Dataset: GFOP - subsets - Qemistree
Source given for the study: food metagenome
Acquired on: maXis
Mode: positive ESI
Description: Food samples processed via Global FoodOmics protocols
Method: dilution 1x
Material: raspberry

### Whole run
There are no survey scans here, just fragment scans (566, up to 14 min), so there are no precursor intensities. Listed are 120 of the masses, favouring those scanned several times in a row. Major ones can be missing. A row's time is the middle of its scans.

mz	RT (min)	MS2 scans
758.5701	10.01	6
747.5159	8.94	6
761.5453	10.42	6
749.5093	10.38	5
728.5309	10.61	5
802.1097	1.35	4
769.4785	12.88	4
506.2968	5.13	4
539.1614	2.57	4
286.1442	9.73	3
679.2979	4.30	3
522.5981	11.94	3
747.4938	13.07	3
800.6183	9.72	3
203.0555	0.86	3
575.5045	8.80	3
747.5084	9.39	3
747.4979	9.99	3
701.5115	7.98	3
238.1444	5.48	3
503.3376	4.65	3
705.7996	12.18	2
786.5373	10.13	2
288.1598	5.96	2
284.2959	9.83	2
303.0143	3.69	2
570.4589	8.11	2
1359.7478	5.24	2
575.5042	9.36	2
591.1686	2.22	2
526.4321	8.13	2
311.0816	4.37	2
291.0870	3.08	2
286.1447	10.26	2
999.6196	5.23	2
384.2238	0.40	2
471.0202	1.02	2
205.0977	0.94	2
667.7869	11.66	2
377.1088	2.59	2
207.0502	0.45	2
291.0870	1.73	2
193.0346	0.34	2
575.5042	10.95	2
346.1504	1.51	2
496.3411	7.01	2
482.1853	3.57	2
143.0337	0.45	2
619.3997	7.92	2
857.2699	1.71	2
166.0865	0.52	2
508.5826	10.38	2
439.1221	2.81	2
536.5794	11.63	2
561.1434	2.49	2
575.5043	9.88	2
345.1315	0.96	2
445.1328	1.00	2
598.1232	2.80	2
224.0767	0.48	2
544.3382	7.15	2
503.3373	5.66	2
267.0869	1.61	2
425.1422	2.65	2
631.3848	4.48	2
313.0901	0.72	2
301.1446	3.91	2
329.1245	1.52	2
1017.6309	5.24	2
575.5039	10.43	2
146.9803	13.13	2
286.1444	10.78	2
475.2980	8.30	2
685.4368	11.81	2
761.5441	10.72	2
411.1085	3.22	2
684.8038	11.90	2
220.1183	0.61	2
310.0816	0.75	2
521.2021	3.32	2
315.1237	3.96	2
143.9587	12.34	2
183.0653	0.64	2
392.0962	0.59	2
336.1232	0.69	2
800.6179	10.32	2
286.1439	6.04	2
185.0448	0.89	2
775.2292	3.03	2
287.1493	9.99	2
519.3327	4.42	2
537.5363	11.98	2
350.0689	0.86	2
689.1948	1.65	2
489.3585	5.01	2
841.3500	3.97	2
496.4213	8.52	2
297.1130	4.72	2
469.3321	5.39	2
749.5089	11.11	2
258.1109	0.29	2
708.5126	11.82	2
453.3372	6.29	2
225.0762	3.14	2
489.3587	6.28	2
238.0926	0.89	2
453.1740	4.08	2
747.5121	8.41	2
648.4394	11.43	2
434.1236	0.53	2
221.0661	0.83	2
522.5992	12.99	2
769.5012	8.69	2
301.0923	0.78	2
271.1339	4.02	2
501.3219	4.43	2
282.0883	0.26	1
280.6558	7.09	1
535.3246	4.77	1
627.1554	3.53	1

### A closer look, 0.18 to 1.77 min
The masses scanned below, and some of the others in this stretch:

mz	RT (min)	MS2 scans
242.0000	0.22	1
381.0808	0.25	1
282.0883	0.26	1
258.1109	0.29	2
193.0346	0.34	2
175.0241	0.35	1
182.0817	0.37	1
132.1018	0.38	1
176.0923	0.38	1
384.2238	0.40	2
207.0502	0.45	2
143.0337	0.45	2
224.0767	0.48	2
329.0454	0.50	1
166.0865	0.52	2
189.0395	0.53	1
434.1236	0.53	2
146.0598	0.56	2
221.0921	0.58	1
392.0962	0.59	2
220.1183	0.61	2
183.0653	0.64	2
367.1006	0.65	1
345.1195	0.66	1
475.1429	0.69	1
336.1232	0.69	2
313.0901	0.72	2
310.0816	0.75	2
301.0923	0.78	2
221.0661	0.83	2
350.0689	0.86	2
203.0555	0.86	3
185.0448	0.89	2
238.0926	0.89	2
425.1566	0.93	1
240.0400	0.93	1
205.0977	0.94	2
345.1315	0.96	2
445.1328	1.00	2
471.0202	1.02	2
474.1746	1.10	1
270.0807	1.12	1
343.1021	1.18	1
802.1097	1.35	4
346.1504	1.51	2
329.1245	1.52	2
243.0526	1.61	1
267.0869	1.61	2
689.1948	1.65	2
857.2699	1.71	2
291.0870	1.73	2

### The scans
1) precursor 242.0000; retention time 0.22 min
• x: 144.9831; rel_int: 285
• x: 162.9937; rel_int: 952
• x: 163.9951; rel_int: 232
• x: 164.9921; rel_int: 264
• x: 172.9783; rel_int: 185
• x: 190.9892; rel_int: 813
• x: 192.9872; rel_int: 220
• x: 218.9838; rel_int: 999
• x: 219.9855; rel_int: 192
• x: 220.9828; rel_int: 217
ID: Reads as inorganic or metal-containing ion. A better scan would help confirm this. Confidence 0.78.

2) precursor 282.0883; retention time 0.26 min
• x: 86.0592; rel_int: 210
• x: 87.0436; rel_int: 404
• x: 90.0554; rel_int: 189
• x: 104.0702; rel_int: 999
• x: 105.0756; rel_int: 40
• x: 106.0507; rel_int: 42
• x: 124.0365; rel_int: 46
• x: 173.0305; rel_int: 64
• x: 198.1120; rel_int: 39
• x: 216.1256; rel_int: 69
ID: Small ions: 104.0702 C4H10NO2+, 90.0554 C3H8NO2+, 87.0436 C4H7O2+. Ranked ion formulas (unconfirmed): C15H12N3O3+ 0.13. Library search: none.

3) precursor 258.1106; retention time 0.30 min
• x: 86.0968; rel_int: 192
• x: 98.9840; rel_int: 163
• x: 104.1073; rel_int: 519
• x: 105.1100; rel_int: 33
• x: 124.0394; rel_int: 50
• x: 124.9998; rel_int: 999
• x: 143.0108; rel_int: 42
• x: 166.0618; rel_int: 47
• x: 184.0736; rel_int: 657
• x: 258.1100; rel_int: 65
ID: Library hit: Glycero-3-phosphocholine; C8H20NO6P; [M+H]+; P(=O)([O-])(OCC[N+](C)(C)C)OCC(O)CO. Belongs to Lipids and lipid-like molecules > Glycerophospholipids.
Peak formulas, by exact mass: 86.0968 C5H12N+; 98.9840 H4O4P+; 104.1073 C5H14NO+ choline; 124.9998 C2H6O4P+; 166.0618 C5H13NO3P+ from *P(=O)([O-])OCC[N+](C)(C)C; 184.0736 C5H15NO4P+ phosphocholine head group; 258.1100 C8H21NO6P+ (precursor)

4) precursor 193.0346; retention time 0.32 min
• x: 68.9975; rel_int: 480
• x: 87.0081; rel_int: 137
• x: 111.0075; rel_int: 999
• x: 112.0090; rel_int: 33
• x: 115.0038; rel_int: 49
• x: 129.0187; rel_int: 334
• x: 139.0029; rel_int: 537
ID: Level 2: Citric acid | C6H8O7 | [M+H]+ | O=C(O)CC(O)(CC(=O)O)C(=O)O.
Peak formulas, by exact mass: 68.9975 C3HO2+; 87.0081 C3H3O3+; 111.0075 C5H3O3+; 129.0187 C5H5O4+ (CH2O2 + H2O lost)

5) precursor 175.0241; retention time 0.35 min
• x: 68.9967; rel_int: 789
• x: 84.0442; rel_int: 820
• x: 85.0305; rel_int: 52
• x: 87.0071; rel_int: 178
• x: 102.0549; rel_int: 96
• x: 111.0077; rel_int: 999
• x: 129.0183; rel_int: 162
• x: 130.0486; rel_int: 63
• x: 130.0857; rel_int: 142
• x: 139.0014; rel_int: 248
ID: Appears at about the same time as scan 4, and the two masses fit one molecule, C6H8O7, as [M+H]+ there and [M+H-H2O]+ here. The ion is then C6H7O6+.
Peak formulas, by exact mass: 68.9967 C3HO2+; 87.0071 C3H3O3+ (C3H4O3 lost); 111.0077 C5H3O3+ (CH2O2 + H2O lost); 129.0183 C5H5O4+ (CH2O2 lost)

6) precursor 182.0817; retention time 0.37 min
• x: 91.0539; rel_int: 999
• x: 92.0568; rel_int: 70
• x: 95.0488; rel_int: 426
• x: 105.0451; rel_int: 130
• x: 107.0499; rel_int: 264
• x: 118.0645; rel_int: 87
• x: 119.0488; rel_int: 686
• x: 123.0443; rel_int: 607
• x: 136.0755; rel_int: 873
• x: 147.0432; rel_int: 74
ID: C9H11NO3, seen as [M+H]+. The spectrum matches Tyrosine, NC(Cc1ccc(O)cc1)C(=O)O (MSI level 2).
Peak formulas, by exact mass: 91.0539 C7H7+ benzyl/tropylium; 95.0488 C6H7O+ from *c1ccc(O)cc1; 107.0499 C7H7O+ hydroxybenzyl; 118.0645 C8H8N+ (CH2O2 + H2O lost); 119.0488 C8H7O+ (CH5NO2 lost); 123.0443 C7H7O2+ (C2H5NO lost); 136.0755 C8H10NO+ tyrosine immonium; 147.0432 C9H7O2+ (H2O + NH3 lost)

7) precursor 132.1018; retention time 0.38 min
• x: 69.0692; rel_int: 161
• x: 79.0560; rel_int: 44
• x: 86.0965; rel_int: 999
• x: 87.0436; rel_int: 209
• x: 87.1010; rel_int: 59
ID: Likely formula C6H13NO2 ([M+H]+, ion C6H14NO2+). Confidence 0.99.
Chance of each structure for C6H13NO2 [M+H]+: Leucine, CC(C)CC(N)C(=O)O (0.27); Isoleucine, CCC(C)C(N)C(=O)O (0.07); Norleucine, CCCCC(N)C(=O)O (0.03); not listed (0.63)
Peak formulas, by exact mass: 69.0692 C5H9+ (CH5NO2 lost); 86.0965 C5H12N+ (CH2O2 lost); 87.0436 C4H7O2+ (C2H7N lost)

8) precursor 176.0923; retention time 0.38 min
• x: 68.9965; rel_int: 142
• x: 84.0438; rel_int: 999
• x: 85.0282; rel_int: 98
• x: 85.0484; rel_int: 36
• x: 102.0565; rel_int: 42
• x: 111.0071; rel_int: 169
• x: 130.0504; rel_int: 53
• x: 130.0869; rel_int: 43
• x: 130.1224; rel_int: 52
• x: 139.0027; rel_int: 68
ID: [M+H]+ of C7H13NO4; best candidate, uncertain: Poly(gamma-ethyl L-glutamate), CCOC(=O)CCC(N)C(=O)O. Confidence 0.68. Likely class: Carboxylic acids and derivatives.
Chance of each structure for C7H13NO4 [M+H]+: Poly(gamma-ethyl L-glutamate), CCOC(=O)CCC(N)C(=O)O (0.68); 4-amino-5-ethoxy-5-oxopentanoic acid, CCOC(=O)C(N)CCC(=O)O (0.05); not listed (0.27)
Peak formulas, by exact mass: 68.9965 C3HO2+; 84.0438 C4H6NO+ (C3H8O3 lost); 85.0282 C4H5O2+ (C3H9NO2 lost); 130.0504 C5H8NO3+ (C2H6O lost); 130.0869 C6H12NO2+ (CH2O2 lost)

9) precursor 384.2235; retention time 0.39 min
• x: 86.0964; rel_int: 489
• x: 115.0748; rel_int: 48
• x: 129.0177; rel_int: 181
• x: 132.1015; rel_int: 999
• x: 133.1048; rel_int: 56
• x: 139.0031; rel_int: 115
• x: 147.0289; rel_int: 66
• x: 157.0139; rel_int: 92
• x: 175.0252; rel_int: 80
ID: Ranked ion formulas (unconfirmed): C16H34NO9+ 0.61. If C16H34NO9+: fragments: 157.0139 C6H5O5+, 147.0289 C5H7O5+, 129.0177 C5H5O4+, 115.0748 C6H11O2+. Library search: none.

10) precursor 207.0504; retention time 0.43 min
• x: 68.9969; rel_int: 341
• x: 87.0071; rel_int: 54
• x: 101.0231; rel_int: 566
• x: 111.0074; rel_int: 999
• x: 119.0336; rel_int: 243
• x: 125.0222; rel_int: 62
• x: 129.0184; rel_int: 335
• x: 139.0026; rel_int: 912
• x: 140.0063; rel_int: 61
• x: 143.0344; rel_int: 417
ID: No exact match. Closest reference: Citric acid, O=C(O)CC(O)(CC(=O)O)C(=O)O ([M+H]+ 193.0343), shifted by +14.0157 (+CH2). That gives C7H10O7 ([M+H]+). The formula is firmer than the structure.
Peak formulas, by exact mass: 68.9969 C3HO2+; 87.0071 C3H3O3+; 101.0231 C4H5O3+; 111.0074 C5H3O3+; 129.0184 C5H5O4+ (C2H6O3 lost); 143.0344 C6H7O4+ (CH2O2 + H2O lost)

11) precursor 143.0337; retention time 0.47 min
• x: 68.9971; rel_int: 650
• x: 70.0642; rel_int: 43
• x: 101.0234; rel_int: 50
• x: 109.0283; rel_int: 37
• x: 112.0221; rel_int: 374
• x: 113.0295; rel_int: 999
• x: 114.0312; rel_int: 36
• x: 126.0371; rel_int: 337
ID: Best ion formula, uncertain: C6H7O4+. This ion alone may not settle the call. Some main peaks are unassigned, so the spectrum may be mixed.

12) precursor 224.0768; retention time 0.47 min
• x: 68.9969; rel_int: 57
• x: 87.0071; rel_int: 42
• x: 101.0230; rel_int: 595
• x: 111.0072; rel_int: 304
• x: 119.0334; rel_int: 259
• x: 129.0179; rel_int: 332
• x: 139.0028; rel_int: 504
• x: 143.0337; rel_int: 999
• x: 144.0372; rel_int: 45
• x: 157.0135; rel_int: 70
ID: Comes out with scan 10, and together they fit one molecule, C7H10O7, as [M+H]+ there and [M+NH4]+ here. So this ion is probably C7H14NO7+.
Chance of each structure for C7H10O7 [M+NH4]+: 3-Hydroxy-3-(methoxycarbonyl)pentanedioic acid, COC(=O)C(O)(CC(=O)O)CC(=O)O (0.11); 2-hydroxy-2-(2-methoxy-2-oxoethyl)butanedioic acid, COC(=O)CC(O)(CC(=O)O)C(=O)O (0.08); not listed (0.81)
Peak formulas, by exact mass: 68.9969 C3HO2+; 87.0071 C3H3O3+; 101.0230 C4H5O3+; 111.0072 C5H3O3+; 119.0334 C4H7O4+; 129.0179 C5H5O4+; 143.0337 C6H7O4+; 157.0135 C6H5O5+

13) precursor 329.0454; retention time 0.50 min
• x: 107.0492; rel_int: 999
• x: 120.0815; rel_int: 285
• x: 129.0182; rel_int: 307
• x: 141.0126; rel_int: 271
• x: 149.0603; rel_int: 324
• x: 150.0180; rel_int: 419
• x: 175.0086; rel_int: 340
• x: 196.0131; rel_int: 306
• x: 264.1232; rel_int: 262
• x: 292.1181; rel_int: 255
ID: Small ions: 129.0182 C5H5O4+, 107.0492 C7H7O+. Formula: undetermined. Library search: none.

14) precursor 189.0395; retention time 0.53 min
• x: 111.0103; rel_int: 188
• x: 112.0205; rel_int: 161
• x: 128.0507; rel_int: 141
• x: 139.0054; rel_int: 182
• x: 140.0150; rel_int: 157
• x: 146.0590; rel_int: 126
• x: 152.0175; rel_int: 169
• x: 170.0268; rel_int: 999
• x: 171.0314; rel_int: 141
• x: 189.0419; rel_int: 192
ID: Ion formula C7H9O6+; adduct and structure open. A better scan would help confirm this.

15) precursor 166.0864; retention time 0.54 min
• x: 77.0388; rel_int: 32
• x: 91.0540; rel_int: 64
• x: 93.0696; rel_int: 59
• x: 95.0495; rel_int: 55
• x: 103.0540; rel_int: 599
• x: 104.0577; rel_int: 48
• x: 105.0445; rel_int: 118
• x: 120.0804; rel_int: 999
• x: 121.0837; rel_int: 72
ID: [M+H]+ of Phenylalanine (C9H11NO2); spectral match. NC(Cc1ccccc1)C(=O)O.
Peak formulas, by exact mass: 91.0540 C7H7+ benzyl/tropylium; 93.0696 C7H9+ from *Cc1ccccc1; 95.0495 C6H7O+ (C3H5NO lost); 103.0540 C8H7+ (CH5NO2 lost); 120.0804 C8H10N+ phenylalanine immonium

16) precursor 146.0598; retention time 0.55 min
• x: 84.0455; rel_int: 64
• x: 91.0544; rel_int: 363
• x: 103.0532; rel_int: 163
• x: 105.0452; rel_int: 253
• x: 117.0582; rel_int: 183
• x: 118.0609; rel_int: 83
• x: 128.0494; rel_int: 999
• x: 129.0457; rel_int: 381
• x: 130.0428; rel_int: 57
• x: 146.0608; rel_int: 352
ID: Ion formula C9H8NO+; adduct and structure open. Confidence 0.97. Likely class: Isoquinolines and derivatives. A better scan would help confirm this.
Peak formulas, by exact mass: 91.0544 C7H7+ (C2HNO lost); 117.0582 C8H7N+•; 128.0494 C9H6N+ (H2O lost); 146.0608 C9H8NO+ (precursor)

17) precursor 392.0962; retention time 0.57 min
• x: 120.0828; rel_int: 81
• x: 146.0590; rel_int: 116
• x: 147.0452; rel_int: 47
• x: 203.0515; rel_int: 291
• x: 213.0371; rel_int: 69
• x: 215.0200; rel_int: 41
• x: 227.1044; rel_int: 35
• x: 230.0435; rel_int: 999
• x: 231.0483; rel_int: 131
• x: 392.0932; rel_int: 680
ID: Likely formula C16H19NO9 ([M+Na]+, ion C16H19NNaO9+).

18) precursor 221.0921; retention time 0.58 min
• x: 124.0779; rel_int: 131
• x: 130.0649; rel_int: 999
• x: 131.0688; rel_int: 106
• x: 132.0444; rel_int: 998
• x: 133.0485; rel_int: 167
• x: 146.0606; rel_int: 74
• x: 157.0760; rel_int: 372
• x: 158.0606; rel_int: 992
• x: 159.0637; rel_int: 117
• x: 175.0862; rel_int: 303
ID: Likely formula C11H12N2O3 ([M+H]+, ion C11H13N2O3+). Confidence 0.97. Likely class: Indoles and derivatives.
Chance of each structure for C11H12N2O3 [M+H]+: Oxindolylalanine, NC(CC1C(=O)Nc2ccccc21)C(=O)O (0.39); 2-amino-3-(3-hydroxyindol-3-yl)propanoic acid, NC(CC1(O)C=Nc2ccccc21)C(=O)O (0.05); 2-(3-amino-2-oxo-3,4-dihydro-1H-quinolin-4-yl)acetic acid, NC1C(=O)Nc2ccccc2C1CC(=O)O (0.04); NC1CC2(O)C(O)c3ccccc3N2C1=O (in silico) (0.03); not listed (0.49)
Peak formulas, by exact mass: 130.0649 C9H8N+ (C2H5NO3 lost); 132.0444 C8H6NO+ (C3H7NO2 lost); 146.0606 C9H8NO+ (C2H5NO2 lost); 157.0760 C10H9N2+ (CH2O2 + H2O lost); 158.0606 C10H8NO+ (CH5NO2 lost); 175.0862 C10H11N2O+ (CH2O2 lost)

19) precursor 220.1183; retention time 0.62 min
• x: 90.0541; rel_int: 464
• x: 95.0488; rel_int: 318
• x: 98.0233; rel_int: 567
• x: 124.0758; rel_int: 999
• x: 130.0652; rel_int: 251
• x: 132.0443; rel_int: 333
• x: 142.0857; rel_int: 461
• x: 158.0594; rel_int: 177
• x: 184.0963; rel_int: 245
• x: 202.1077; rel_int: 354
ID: [M+H]+ of C9H17NO5: pantothenic acid, CC(C)(CO)C(O)C(=O)NCCC(=O)O. Confidence 0.93.
Chance of each structure for C9H17NO5 [M+H]+: pantothenic acid, CC(C)(CO)C(O)C(=O)NCCC(=O)O (0.93); not listed (0.07)
Peak formulas, by exact mass: 90.0541 C3H8NO2+; 95.0488 C6H7O+; 98.0233 C4H4NO2+; 124.0758 C7H10NO+; 130.0652 C9H8N+; 132.0443 C8H6NO+; 142.0857 C7H12NO2+ (C2H6O3 lost); 184.0963 C9H14NO3+ (2 H2O lost); 202.1077 C9H16NO4+ (H2O lost)

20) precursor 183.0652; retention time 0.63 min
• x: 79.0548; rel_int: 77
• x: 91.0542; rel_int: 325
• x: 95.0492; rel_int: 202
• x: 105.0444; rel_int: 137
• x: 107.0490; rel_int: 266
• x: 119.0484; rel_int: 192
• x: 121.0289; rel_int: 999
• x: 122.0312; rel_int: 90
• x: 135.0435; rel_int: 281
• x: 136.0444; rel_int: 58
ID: Likely formula C9H10O4 ([M+H]+, ion C9H11O4+). Confidence 0.97.
Chance of each structure for C9H10O4 [M+H]+: 2,3-dihydroxy-1-(4-hydroxyphenyl)propan-1-one, O=C(c1ccc(O)cc1)C(O)CO (0.18); Hydroxyphenyllactic acid, O=C(O)C(O)Cc1ccc(O)cc1 (0.10); 2-Hydroxyethyl salicylate, O=C(OCCO)c1ccccc1O (0.04); not listed (0.68)
Peak formulas, by exact mass: 79.0548 C6H7+; 91.0542 C7H7+ (C2H4O4 lost); 95.0492 C6H7O+ (C3H4O3 lost); 107.0490 C7H7O+ (C2H4O3 lost); 119.0484 C8H7O+ (CH2O2 + H2O lost); 121.0289 C7H5O2+ (C2H6O2 lost); 135.0435 C8H7O2+ (CH4O2 lost)

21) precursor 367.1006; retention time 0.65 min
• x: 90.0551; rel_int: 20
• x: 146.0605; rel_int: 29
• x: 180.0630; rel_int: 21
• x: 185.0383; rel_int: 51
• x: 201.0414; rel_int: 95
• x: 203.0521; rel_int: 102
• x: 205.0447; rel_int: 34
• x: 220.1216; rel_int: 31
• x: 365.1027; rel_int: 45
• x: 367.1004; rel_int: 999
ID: Best ion formula, uncertain: C15H20NaO9+. This ion alone may not settle the call.

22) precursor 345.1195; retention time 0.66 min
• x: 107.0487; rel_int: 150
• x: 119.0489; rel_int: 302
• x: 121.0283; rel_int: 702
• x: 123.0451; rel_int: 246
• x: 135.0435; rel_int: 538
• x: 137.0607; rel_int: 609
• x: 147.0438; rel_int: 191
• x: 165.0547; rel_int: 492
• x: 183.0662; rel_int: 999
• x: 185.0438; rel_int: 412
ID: Best ion formula, uncertain: C15H21O9+. Confidence 0.85.
Chance of each structure: O=C(CC(O)OC1OC(CO)C(O)C(O)C1O)c1ccc(O)cc1 as [M+H]+ (0.08); catalpol, OCC1OC(OC2OC=CC3C(O)C4OC4(CO)C23)C(O)C(O)C1O as [M+H-H2O]+ (0.06); not listed (0.86)
Peak formulas, by exact mass: 107.0487 C7H7O+; 119.0489 C8H7O+; 121.0283 C7H5O2+; 135.0435 C8H7O2+; 137.0607 C8H9O2+; 147.0438 C9H7O2+; 165.0547 C9H9O3+; 183.0662 C9H11O4+; 185.0438 C8H9O5+

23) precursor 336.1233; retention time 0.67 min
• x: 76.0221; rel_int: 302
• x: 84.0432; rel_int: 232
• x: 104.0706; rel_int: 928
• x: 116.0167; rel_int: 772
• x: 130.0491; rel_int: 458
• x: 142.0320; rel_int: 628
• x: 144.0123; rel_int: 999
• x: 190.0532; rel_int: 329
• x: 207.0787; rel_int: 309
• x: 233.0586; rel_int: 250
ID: Likely Glutathione ethyl ester, CCOC(=O)CNC(=O)C(CS)NC(=O)CCC(N)C(=O)O or a close isomer (C12H21N3O6S, [M+H]+). Confidence 0.77. Likely class: Carboxylic acids and derivatives.
Peak formulas, by exact mass: 76.0221 C2H6NS+; 104.0706 C4H10NO2+; 116.0167 C4H6NOS+; 130.0491 C5H8NO3+; 142.0320 C6H8NOS+; 144.0123 C5H6NO2S+; 190.0532 C7H12NO3S+; 233.0586 C8H13N2O4S+

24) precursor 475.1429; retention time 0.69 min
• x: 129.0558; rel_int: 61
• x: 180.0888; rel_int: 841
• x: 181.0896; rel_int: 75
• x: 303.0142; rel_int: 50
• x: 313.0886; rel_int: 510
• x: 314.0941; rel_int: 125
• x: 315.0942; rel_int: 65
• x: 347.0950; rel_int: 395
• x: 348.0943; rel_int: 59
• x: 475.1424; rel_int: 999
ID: Ion formula C18H28NaO13+; adduct and structure open. A better scan would help confirm this.

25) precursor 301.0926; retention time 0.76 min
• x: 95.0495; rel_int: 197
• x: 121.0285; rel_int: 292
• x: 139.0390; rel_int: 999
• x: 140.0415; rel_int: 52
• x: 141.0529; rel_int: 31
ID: Likely formula C13H16O8 ([M+H]+, ion C13H17O8+). Confidence 0.97. Likely class: Organooxygen compounds.
Chance of each structure for C13H16O8 [M+H]+: Benzoic acid + 1O, O-Hex, O=C(O)c1ccc(OC2OC(CO)C(O)C(O)C2O)cc1 (0.10); 1-(4-Hydroxybenzoyl)glucose, O=C(OC1OC(CO)C(O)C(O)C1O)c1ccc(O)cc1 (0.09); not listed (0.81)
Peak formulas, by exact mass: 95.0495 C6H7O+; 121.0285 C7H5O2+; 139.0390 C7H7O3+

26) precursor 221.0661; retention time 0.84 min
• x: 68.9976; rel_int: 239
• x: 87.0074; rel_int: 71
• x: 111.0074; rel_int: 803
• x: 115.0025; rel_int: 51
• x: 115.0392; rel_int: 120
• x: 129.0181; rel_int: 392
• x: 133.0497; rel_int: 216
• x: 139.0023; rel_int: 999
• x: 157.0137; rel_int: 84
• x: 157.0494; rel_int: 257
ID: Likely formula C8H12O7 ([M+H]+, ion C8H13O7+). Confidence 1.00. Likely class: Carboxylic acids and derivatives.
Chance of each structure for C8H12O7 [M+H]+: 2-(2-ethoxy-2-oxoethyl)-2-hydroxybutanedioic acid, CCOC(=O)CC(O)(CC(=O)O)C(=O)O (0.40); Citronensauredimethylester, COC(=O)CC(O)(CC(=O)OC)C(=O)O (0.04); 3-ethoxycarbonyl-3-hydroxypentanedioic acid, CCOC(=O)C(O)(CC(=O)O)CC(=O)O (0.03); not listed (0.53)
Peak formulas, by exact mass: 68.9976 C3HO2+; 87.0074 C3H3O3+; 111.0074 C5H3O3+; 115.0025 C4H3O4+; 115.0392 C5H7O3+; 129.0181 C5H5O4+ (C3H8O3 lost); 133.0497 C5H9O4+ (C3H4O3 lost); 157.0137 C6H5O5+; 157.0494 C7H9O4+ (CH2O2 + H2O lost)

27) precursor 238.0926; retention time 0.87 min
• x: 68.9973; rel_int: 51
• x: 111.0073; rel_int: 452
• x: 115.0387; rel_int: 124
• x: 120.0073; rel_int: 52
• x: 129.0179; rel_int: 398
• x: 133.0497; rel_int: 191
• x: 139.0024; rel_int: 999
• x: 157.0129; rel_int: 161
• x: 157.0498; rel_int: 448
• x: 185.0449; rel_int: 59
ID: Appears at about the same time as scan 26, and the two masses fit one molecule, C8H12O7, as [M+H]+ there and [M+NH4]+ here. So this ion is probably C8H16NO7+.
Chance of each structure for C8H12O7 [M+NH4]+: 2-(2-ethoxy-2-oxoethyl)-2-hydroxybutanedioic acid, CCOC(=O)CC(O)(CC(=O)O)C(=O)O (0.24); 3-ethoxycarbonyl-3-hydroxypentanedioic acid, CCOC(=O)C(O)(CC(=O)O)CC(=O)O (0.06); not listed (0.70)
Peak formulas, by exact mass: 68.9973 C3HO2+; 111.0073 C5H3O3+; 115.0387 C5H7O3+; 129.0179 C5H5O4+; 133.0497 C5H9O4+; 157.0129 C6H5O5+; 157.0498 C7H9O4+; 185.0449 C8H9O5+ (2 H2O + NH3 lost)

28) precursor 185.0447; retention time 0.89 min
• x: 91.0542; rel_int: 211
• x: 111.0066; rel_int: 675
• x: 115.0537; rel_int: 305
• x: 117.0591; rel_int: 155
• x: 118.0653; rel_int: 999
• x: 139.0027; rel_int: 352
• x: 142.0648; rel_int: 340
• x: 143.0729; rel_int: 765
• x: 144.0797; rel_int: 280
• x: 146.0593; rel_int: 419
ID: Ion formula C8H9O5+; adduct and structure open. A better scan would help confirm this. Some main peaks are unassigned, so the spectrum may be mixed.

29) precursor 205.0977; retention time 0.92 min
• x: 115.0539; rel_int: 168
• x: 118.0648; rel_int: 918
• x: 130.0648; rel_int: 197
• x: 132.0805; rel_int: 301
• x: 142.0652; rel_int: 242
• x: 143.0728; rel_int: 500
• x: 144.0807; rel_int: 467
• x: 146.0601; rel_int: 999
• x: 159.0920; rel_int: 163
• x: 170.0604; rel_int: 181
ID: Putatively Tryptophan (C11H12N2O2, [M+H]+): NC(Cc1c[nH]c2ccccc12)C(=O)O. Compound class: Organoheterocyclic compounds > Indoles and derivatives.
Peak formulas, by exact mass: 115.0539 C9H7+ (C2H6N2O2 lost); 118.0648 C8H8N+ from *c1c[nH]c2ccccc12; 130.0648 C9H8N+ indolylmethyl (quinolinium); 132.0805 C9H10N+ from *Cc1c[nH]c2ccccc12; 142.0652 C10H8N+ (CH5NO2 lost); 143.0728 C10H9N+•; 144.0807 C10H10N+ (CH3NO2 lost); 146.0601 C9H8NO+ (C2H5NO lost); 159.0920 C10H11N2+ tryptophan immonium; 170.0604 C11H8NO+ (H2O + NH3 lost)

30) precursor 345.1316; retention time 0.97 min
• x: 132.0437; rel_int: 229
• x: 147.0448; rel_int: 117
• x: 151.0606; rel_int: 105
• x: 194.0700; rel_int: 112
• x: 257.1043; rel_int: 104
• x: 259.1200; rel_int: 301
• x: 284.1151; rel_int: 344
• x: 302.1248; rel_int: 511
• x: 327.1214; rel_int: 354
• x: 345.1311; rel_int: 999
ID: Neutral losses: H2O to 327.1214, HNCO to 302.1248. Formula: undetermined. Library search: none.

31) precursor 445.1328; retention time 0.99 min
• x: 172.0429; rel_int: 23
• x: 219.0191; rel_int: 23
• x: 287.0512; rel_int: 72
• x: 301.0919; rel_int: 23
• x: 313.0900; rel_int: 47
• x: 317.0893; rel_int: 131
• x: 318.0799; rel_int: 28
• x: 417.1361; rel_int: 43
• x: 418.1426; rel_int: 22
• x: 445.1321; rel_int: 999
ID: Ion formula C17H26NaO12+; adduct and structure open. A better scan would help confirm this.

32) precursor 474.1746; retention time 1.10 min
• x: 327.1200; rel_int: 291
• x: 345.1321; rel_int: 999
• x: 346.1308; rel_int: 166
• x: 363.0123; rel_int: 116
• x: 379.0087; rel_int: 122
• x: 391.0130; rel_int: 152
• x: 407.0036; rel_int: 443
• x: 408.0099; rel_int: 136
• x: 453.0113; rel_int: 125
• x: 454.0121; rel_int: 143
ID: [M+H]+ of C20H23N7O7; a weak lead is Folinic acid, Nc1nc(=O)c2c([nH]1)NCC(CNc1ccc(C(=O)NC(CCC(=O)O)C(=O)O)cc1)N2C=O or something close to it. Confidence 0.52.
Chance of each structure for C20H23N7O7 [M+H]+: Folinic acid, Nc1nc(=O)c2c([nH]1)NCC(CNc1ccc(C(=O)NC(CCC(=O)O)C(=O)O)cc1)N2C=O (0.40); 10-Formyltetrahydrofolate, Nc1nc2c(c(=O)[nH]1)NC(CN(C=O)c1ccc(C(=O)NC(CCC(=O)O)C(=O)O)cc1)CN2 (0.10); CN1C(=O)c2nc(N)nc(=O)n2CC1CNc1ccc(C(=O)NC(CCC(=O)O)C(=O)O)cc1 (0.06); Nc1nc(O)c2c(n1)NC(CNc1ccc(C(=O)NC(CCC(=O)O)C(=O)O)cc1)CN2C=O (0.04); not listed (0.40)
Peak formulas, by exact mass: 346.1308 C19H16N5O2+

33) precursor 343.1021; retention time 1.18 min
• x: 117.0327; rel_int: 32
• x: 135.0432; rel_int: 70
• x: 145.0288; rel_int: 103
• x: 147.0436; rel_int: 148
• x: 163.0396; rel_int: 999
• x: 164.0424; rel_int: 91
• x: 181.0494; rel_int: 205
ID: [M+H]+ of C15H18O9; a weak lead is Caffeic acid hexoside, O=C(C=Cc1ccc(O)c(O)c1)OC1OC(CO)C(O)C(O)C1O or something close to it. Confidence 0.60. Likely class: Cinnamic acids and derivatives.
Peak formulas, by exact mass: 135.0432 C8H7O2+; 145.0288 C9H5O2+; 147.0436 C9H7O2+; 163.0396 C9H7O3+; 181.0494 C9H9O4+

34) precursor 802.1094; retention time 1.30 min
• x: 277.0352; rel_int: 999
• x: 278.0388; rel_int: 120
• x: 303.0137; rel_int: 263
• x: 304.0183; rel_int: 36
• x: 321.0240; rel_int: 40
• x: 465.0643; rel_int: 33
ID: Likely formula C34H24O22 ([M+NH4]+, ion C34H28NO22+). Confidence 0.98. Likely class: Tannins.
Chance of each structure for C34H24O22 [M+NH4]+: Pedunculagin, O=C1OCC2OC(O)C3OC(=O)c4cc(O)c(O)c(O)c4-c4c(cc(O)c(O)c4O)C(=O)OC3C2OC(=O)c2cc(O)c(O)c(O)c2-c2c1cc(O)c(O)c2O (0.51); O=C1OCC2OC(O)C3OC(=O)c4cc(O)c(O)c(O)c4-c4c(cc(O)c(O)c4O)C(=O)OC2C3OC(=O)c2cc(O)c(O)c(O)c2-c2c1cc(O)c(O)c2O (0.05); O=C1OCC2OC3OC(=O)c4cc(O)c(O)c(O)c4-c4c(cc(O)c(O)c4O)C(=O)OC(C3O)C2OC(=O)c2cc(O)c(O)c(O)c2-c2c1cc(O)c(O)c2O (0.05); not listed (0.39)
Peak formulas, by exact mass: 277.0352 C13H9O7+

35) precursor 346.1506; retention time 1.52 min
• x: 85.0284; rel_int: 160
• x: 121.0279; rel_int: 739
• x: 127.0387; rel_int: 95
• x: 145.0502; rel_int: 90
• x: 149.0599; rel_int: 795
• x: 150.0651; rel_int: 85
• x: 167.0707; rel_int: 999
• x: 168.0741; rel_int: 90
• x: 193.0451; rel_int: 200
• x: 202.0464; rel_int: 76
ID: Likely formula C15H20O8 ([M+NH4]+, ion C15H24NO8+). Confidence 0.97.
Peak formulas, by exact mass: 85.0284 C4H5O2+; 121.0279 C7H5O2+; 127.0387 C6H7O3+; 145.0502 C6H9O4+; 149.0599 C9H9O2+; 167.0707 C9H11O3+

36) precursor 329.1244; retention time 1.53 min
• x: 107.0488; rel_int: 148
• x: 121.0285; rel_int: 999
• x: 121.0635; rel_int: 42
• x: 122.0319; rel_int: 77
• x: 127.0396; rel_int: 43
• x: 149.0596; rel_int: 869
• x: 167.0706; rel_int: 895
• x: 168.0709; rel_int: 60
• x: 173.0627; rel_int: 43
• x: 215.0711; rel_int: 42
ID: Elutes with scan 35, and together they fit one molecule, C15H20O8, as [M+NH4]+ there and [M+H]+ here. 1-(4-hydroxyphenyl)-3-[(2R,3R,4S,5S,6R)-3,4,5-trihydroxy-6-(hydroxymethyl)oxan-2-yl]oxypropan-1-one, C15H20O8, [M+H]+, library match (level 2). SMILES O=C(CCOC1OC(CO)C(O)C(O)C1O)c1ccc(O)cc1 A positional isomer or stereoisomer could give the same spectrum. Compound class: Lipids and lipid-like molecules / Fatty Acyls.
Peak formulas, by exact mass: 121.0285 C7H5O2+; 149.0596 C9H9O2+; 167.0706 C9H11O3+

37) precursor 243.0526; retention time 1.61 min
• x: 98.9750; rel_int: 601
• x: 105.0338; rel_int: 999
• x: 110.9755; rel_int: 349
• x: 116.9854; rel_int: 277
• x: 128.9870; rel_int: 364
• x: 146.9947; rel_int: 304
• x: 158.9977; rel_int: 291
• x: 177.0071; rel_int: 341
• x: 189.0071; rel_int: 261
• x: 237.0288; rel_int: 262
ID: Reads as calcium adduct ion (CaC7H13N3O4+). Confidence 0.53.

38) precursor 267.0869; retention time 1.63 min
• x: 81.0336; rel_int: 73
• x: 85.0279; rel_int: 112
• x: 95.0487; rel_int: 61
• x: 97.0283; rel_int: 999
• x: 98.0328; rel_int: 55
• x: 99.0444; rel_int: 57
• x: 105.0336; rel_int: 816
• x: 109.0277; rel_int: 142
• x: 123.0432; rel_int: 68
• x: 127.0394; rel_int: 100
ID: Ion formula C13H15O6+; adduct and structure open. Confidence 1.00. Likely class: Benzene and substituted derivatives.
Peak formulas, by exact mass: 81.0336 C5H5O+; 85.0279 C4H5O2+; 95.0487 C6H7O+; 97.0283 C5H5O2+; 99.0444 C5H7O2+; 105.0336 C7H5O+; 109.0277 C6H5O2+; 123.0432 C7H7O2+; 127.0394 C6H7O3+

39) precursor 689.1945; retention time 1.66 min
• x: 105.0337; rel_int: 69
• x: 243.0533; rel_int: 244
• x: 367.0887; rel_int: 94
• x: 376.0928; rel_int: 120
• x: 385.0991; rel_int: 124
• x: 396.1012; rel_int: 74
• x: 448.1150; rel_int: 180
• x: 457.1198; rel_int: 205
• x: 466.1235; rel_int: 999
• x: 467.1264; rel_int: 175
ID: Ranked ion formulas (unconfirmed): C30H33N4O15+ 0.15. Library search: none.

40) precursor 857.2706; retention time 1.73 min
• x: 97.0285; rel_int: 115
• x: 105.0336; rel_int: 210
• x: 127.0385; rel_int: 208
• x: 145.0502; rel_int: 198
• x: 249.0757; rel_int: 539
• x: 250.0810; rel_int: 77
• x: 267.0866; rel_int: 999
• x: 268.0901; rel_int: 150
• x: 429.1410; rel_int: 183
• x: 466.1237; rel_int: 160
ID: Best ion formula, uncertain: C38H49O22+. Confidence 0.77.
Peak formulas, by exact mass: 97.0285 C5H5O2+; 105.0336 C7H5O+; 127.0385 C6H7O3+; 145.0502 C6H9O4+; 249.0757 C13H13O5+; 267.0866 C13H15O6+

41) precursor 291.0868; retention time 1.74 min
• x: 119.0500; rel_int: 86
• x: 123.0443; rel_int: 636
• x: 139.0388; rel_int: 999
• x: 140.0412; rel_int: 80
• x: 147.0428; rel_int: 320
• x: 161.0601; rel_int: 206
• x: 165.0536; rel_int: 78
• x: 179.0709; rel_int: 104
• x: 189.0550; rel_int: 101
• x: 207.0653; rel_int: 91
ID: Level 2: epicatechin | C15H14O6 | [M+H]+ | Oc1cc(O)c2c(c1)OC(c1ccc(O)c(O)c1)C(O)C2. Compound class: Phenylpropanoids and polyketides / Flavonoids.
Peak formulas, by exact mass: 119.0500 C8H7O+; 123.0443 C7H7O2+; 139.0388 C7H7O3+; 161.0601 C10H9O2+; 179.0709 C10H11O3+; 189.0550 C11H9O3+; 207.0653 C11H11O4+ (C4H4O2 lost)

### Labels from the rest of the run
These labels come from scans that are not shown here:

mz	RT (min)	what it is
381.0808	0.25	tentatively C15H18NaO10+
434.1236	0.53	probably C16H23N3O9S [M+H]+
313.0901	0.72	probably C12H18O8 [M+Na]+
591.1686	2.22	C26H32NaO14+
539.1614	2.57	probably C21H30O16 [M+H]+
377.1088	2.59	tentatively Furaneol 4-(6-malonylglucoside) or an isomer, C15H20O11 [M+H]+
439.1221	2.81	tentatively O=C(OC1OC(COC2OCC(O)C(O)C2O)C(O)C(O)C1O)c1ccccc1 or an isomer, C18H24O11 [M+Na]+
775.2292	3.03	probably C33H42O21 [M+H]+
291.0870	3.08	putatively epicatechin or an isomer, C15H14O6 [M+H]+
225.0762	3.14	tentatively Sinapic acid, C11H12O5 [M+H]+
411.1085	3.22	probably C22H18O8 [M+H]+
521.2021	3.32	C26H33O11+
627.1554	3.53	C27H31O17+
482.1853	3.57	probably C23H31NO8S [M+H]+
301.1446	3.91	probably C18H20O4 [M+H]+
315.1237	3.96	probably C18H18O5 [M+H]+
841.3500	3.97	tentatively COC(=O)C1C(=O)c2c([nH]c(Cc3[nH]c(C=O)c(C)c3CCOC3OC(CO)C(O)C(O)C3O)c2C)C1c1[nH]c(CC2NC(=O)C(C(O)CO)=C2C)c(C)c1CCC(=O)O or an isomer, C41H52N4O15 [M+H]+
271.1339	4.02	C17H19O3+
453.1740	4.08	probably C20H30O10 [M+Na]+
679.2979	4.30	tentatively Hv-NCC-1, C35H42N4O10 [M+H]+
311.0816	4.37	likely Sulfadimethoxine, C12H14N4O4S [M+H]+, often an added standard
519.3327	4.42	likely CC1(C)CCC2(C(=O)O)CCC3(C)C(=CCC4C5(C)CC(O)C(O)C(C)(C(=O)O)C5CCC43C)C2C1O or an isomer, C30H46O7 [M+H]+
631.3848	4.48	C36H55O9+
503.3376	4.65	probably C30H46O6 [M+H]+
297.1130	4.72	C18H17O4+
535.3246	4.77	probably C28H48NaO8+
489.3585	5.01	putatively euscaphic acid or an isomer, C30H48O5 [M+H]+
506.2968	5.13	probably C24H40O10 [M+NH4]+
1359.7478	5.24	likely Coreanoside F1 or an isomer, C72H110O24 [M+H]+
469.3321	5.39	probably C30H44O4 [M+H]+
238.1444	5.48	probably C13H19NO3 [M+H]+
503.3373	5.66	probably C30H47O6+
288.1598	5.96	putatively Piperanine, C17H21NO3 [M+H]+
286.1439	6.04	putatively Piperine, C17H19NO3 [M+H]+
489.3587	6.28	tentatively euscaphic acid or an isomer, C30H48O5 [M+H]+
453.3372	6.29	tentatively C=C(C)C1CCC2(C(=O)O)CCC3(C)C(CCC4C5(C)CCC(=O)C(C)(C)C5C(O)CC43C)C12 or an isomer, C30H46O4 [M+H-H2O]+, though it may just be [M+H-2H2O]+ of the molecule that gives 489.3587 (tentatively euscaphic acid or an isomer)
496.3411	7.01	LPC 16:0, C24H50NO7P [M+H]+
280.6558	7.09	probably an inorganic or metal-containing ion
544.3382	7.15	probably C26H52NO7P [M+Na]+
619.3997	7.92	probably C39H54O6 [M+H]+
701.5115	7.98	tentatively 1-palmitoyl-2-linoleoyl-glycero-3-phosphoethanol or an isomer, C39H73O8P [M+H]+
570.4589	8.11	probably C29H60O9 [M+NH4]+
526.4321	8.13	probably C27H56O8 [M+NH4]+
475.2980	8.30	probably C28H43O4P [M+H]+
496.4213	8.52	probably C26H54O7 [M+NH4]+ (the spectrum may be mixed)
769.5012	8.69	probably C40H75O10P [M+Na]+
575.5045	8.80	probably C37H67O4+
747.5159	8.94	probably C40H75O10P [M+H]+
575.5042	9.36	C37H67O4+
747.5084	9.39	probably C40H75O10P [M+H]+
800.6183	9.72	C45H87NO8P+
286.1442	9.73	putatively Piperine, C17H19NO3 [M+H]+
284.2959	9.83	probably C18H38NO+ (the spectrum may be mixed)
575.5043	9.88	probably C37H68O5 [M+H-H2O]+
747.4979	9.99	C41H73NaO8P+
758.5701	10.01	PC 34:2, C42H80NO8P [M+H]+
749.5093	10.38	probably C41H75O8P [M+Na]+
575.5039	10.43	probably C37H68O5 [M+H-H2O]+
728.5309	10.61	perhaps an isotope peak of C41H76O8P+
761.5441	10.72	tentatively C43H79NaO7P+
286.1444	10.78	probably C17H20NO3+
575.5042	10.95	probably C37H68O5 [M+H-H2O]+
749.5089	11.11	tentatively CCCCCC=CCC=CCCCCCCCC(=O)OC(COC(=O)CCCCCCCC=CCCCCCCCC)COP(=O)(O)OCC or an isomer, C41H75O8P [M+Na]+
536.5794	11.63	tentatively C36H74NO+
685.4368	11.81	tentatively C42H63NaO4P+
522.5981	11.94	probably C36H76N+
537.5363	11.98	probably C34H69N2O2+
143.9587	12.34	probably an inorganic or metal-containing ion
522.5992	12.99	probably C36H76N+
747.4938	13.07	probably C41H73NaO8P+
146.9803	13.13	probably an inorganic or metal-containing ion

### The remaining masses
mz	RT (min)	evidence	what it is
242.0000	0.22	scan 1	probably an inorganic or metal-containing ion
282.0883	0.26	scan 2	unknown
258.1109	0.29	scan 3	putatively Glycero-3-phosphocholine, C8H20NO6P [M+H]+
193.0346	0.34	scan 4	putatively Citric acid, C6H8O7 [M+H]+
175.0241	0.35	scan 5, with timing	probably [M+H-H2O]+ of the molecule that gives 193.0346 (putatively Citric acid)
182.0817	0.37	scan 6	putatively Tyrosine, C9H11NO3 [M+H]+
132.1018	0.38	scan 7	probably C6H13NO2 [M+H]+
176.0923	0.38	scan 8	tentatively Poly(gamma-ethyl L-glutamate), C7H13NO4 [M+H]+
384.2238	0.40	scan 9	unknown
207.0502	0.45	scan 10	probably C7H10O7 [M+H]+
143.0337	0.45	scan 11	tentatively C6H7O4+ (the spectrum may be mixed)
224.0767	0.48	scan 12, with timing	probably [M+NH4]+ of the molecule that gives 207.0502 (C7H10O7)
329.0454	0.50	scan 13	unknown
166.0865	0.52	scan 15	putatively Phenylalanine, C9H11NO2 [M+H]+
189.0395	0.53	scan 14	probably C7H9O6+
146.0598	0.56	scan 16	probably C9H8NO+
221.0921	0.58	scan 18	probably C11H12N2O3 [M+H]+
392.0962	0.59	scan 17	probably C16H19NO9 [M+Na]+
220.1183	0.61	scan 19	pantothenic acid, C9H17NO5 [M+H]+
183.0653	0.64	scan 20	probably C9H10O4 [M+H]+
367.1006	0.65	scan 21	tentatively C15H20NaO9+
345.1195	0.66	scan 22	tentatively C15H21O9+
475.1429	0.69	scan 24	probably C18H28NaO13+
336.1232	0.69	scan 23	likely Glutathione ethyl ester or an isomer, C12H21N3O6S [M+H]+
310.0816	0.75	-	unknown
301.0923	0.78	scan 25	probably C13H16O8 [M+H]+
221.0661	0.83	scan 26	probably C8H12O7 [M+H]+
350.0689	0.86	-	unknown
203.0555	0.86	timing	probably [M+H-H2O]+ of the molecule that gives 221.0661 (C8H12O7)
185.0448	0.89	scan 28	probably C8H9O5+ (the spectrum may be mixed)
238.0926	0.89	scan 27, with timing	probably [M+NH4]+ of the molecule that gives 221.0661 (C8H12O7)
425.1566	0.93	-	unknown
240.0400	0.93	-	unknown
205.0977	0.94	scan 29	putatively Tryptophan, C11H12N2O2 [M+H]+
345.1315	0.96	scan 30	unknown
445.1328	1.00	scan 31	probably C17H26NaO12+
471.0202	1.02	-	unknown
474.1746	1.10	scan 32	tentatively Folinic acid or an isomer, C20H23N7O7 [M+H]+
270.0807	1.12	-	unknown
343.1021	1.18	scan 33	tentatively Caffeic acid hexoside or an isomer, C15H18O9 [M+H]+
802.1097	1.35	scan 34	probably C34H24O22 [M+NH4]+
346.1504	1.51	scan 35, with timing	probably [M+NH4]+ of the molecule that gives 329.1245 (C15H20O8)
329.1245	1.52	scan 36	putatively 1-(4-hydroxyphenyl)-3-[(2R,3R,4S,5S,6R)-3,4,5-trihydroxy-6-(hydroxymethyl)oxan-2-yl]oxypropan-1-one or an isomer, C15H20O8 [M+H]+
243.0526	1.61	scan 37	probably a calcium adduct ion
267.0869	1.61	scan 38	C13H15O6+
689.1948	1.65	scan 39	unknown
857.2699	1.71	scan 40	tentatively C38H49O22+
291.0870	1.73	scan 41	putatively epicatechin, C15H14O6 [M+H]+
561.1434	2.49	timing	probably [M+Na]+ of the molecule that gives 539.1614 (C21H30O16)
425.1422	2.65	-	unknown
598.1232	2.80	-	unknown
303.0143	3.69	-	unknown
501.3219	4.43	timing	probably [M+H-H2O]+ of the molecule that gives 519.3327 (C30H46O7)
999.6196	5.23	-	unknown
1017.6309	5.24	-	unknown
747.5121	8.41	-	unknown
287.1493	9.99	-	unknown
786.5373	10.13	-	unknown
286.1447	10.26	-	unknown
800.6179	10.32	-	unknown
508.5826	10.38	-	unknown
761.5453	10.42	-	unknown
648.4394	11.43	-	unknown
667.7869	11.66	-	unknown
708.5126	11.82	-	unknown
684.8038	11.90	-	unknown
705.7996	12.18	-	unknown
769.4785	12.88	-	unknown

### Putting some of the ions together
- At 0.34 min, 2 masses probably come from one molecule, putatively Citric acid (C6H8O7): 193.0346 [M+H]+ and 175.0241 [M+H-H2O]+.
- At 0.45 min, 2 masses probably come from one molecule, C7H10O7: 207.0502 [M+H]+ and 224.0767 [M+NH4]+.
- At 0.83 min, 3 masses probably come from one molecule, C8H12O7: 221.0661 [M+H]+, 238.0926 [M+NH4]+ and 203.0555 [M+H-H2O]+.
- At 1.52 min, 2 masses probably come from one molecule, putatively 1-(4-hydroxyphenyl)-3-[(2R,3R,4S,5S,6R)-3,4,5-trihydroxy-6-(hydroxymethyl)oxan-2-yl]oxypropan-1-one or an isomer (C15H20O8): 329.1245 [M+H]+ and 346.1504 [M+NH4]+.
- At 2.57 min, 2 masses probably come from one molecule, C21H30O16: 539.1614 [M+H]+ and 561.1434 [M+Na]+.
- At 4.42 min, 2 masses probably come from one molecule, likely CC1(C)CCC2(C(=O)O)CCC3(C)C(=CCC4C5(C)CC(O)C(O)C(C)(C(=O)O)C5CCC43C)C2C1O or an isomer (C30H46O7): 519.3327 [M+H]+ and 501.3219 [M+H-H2O]+.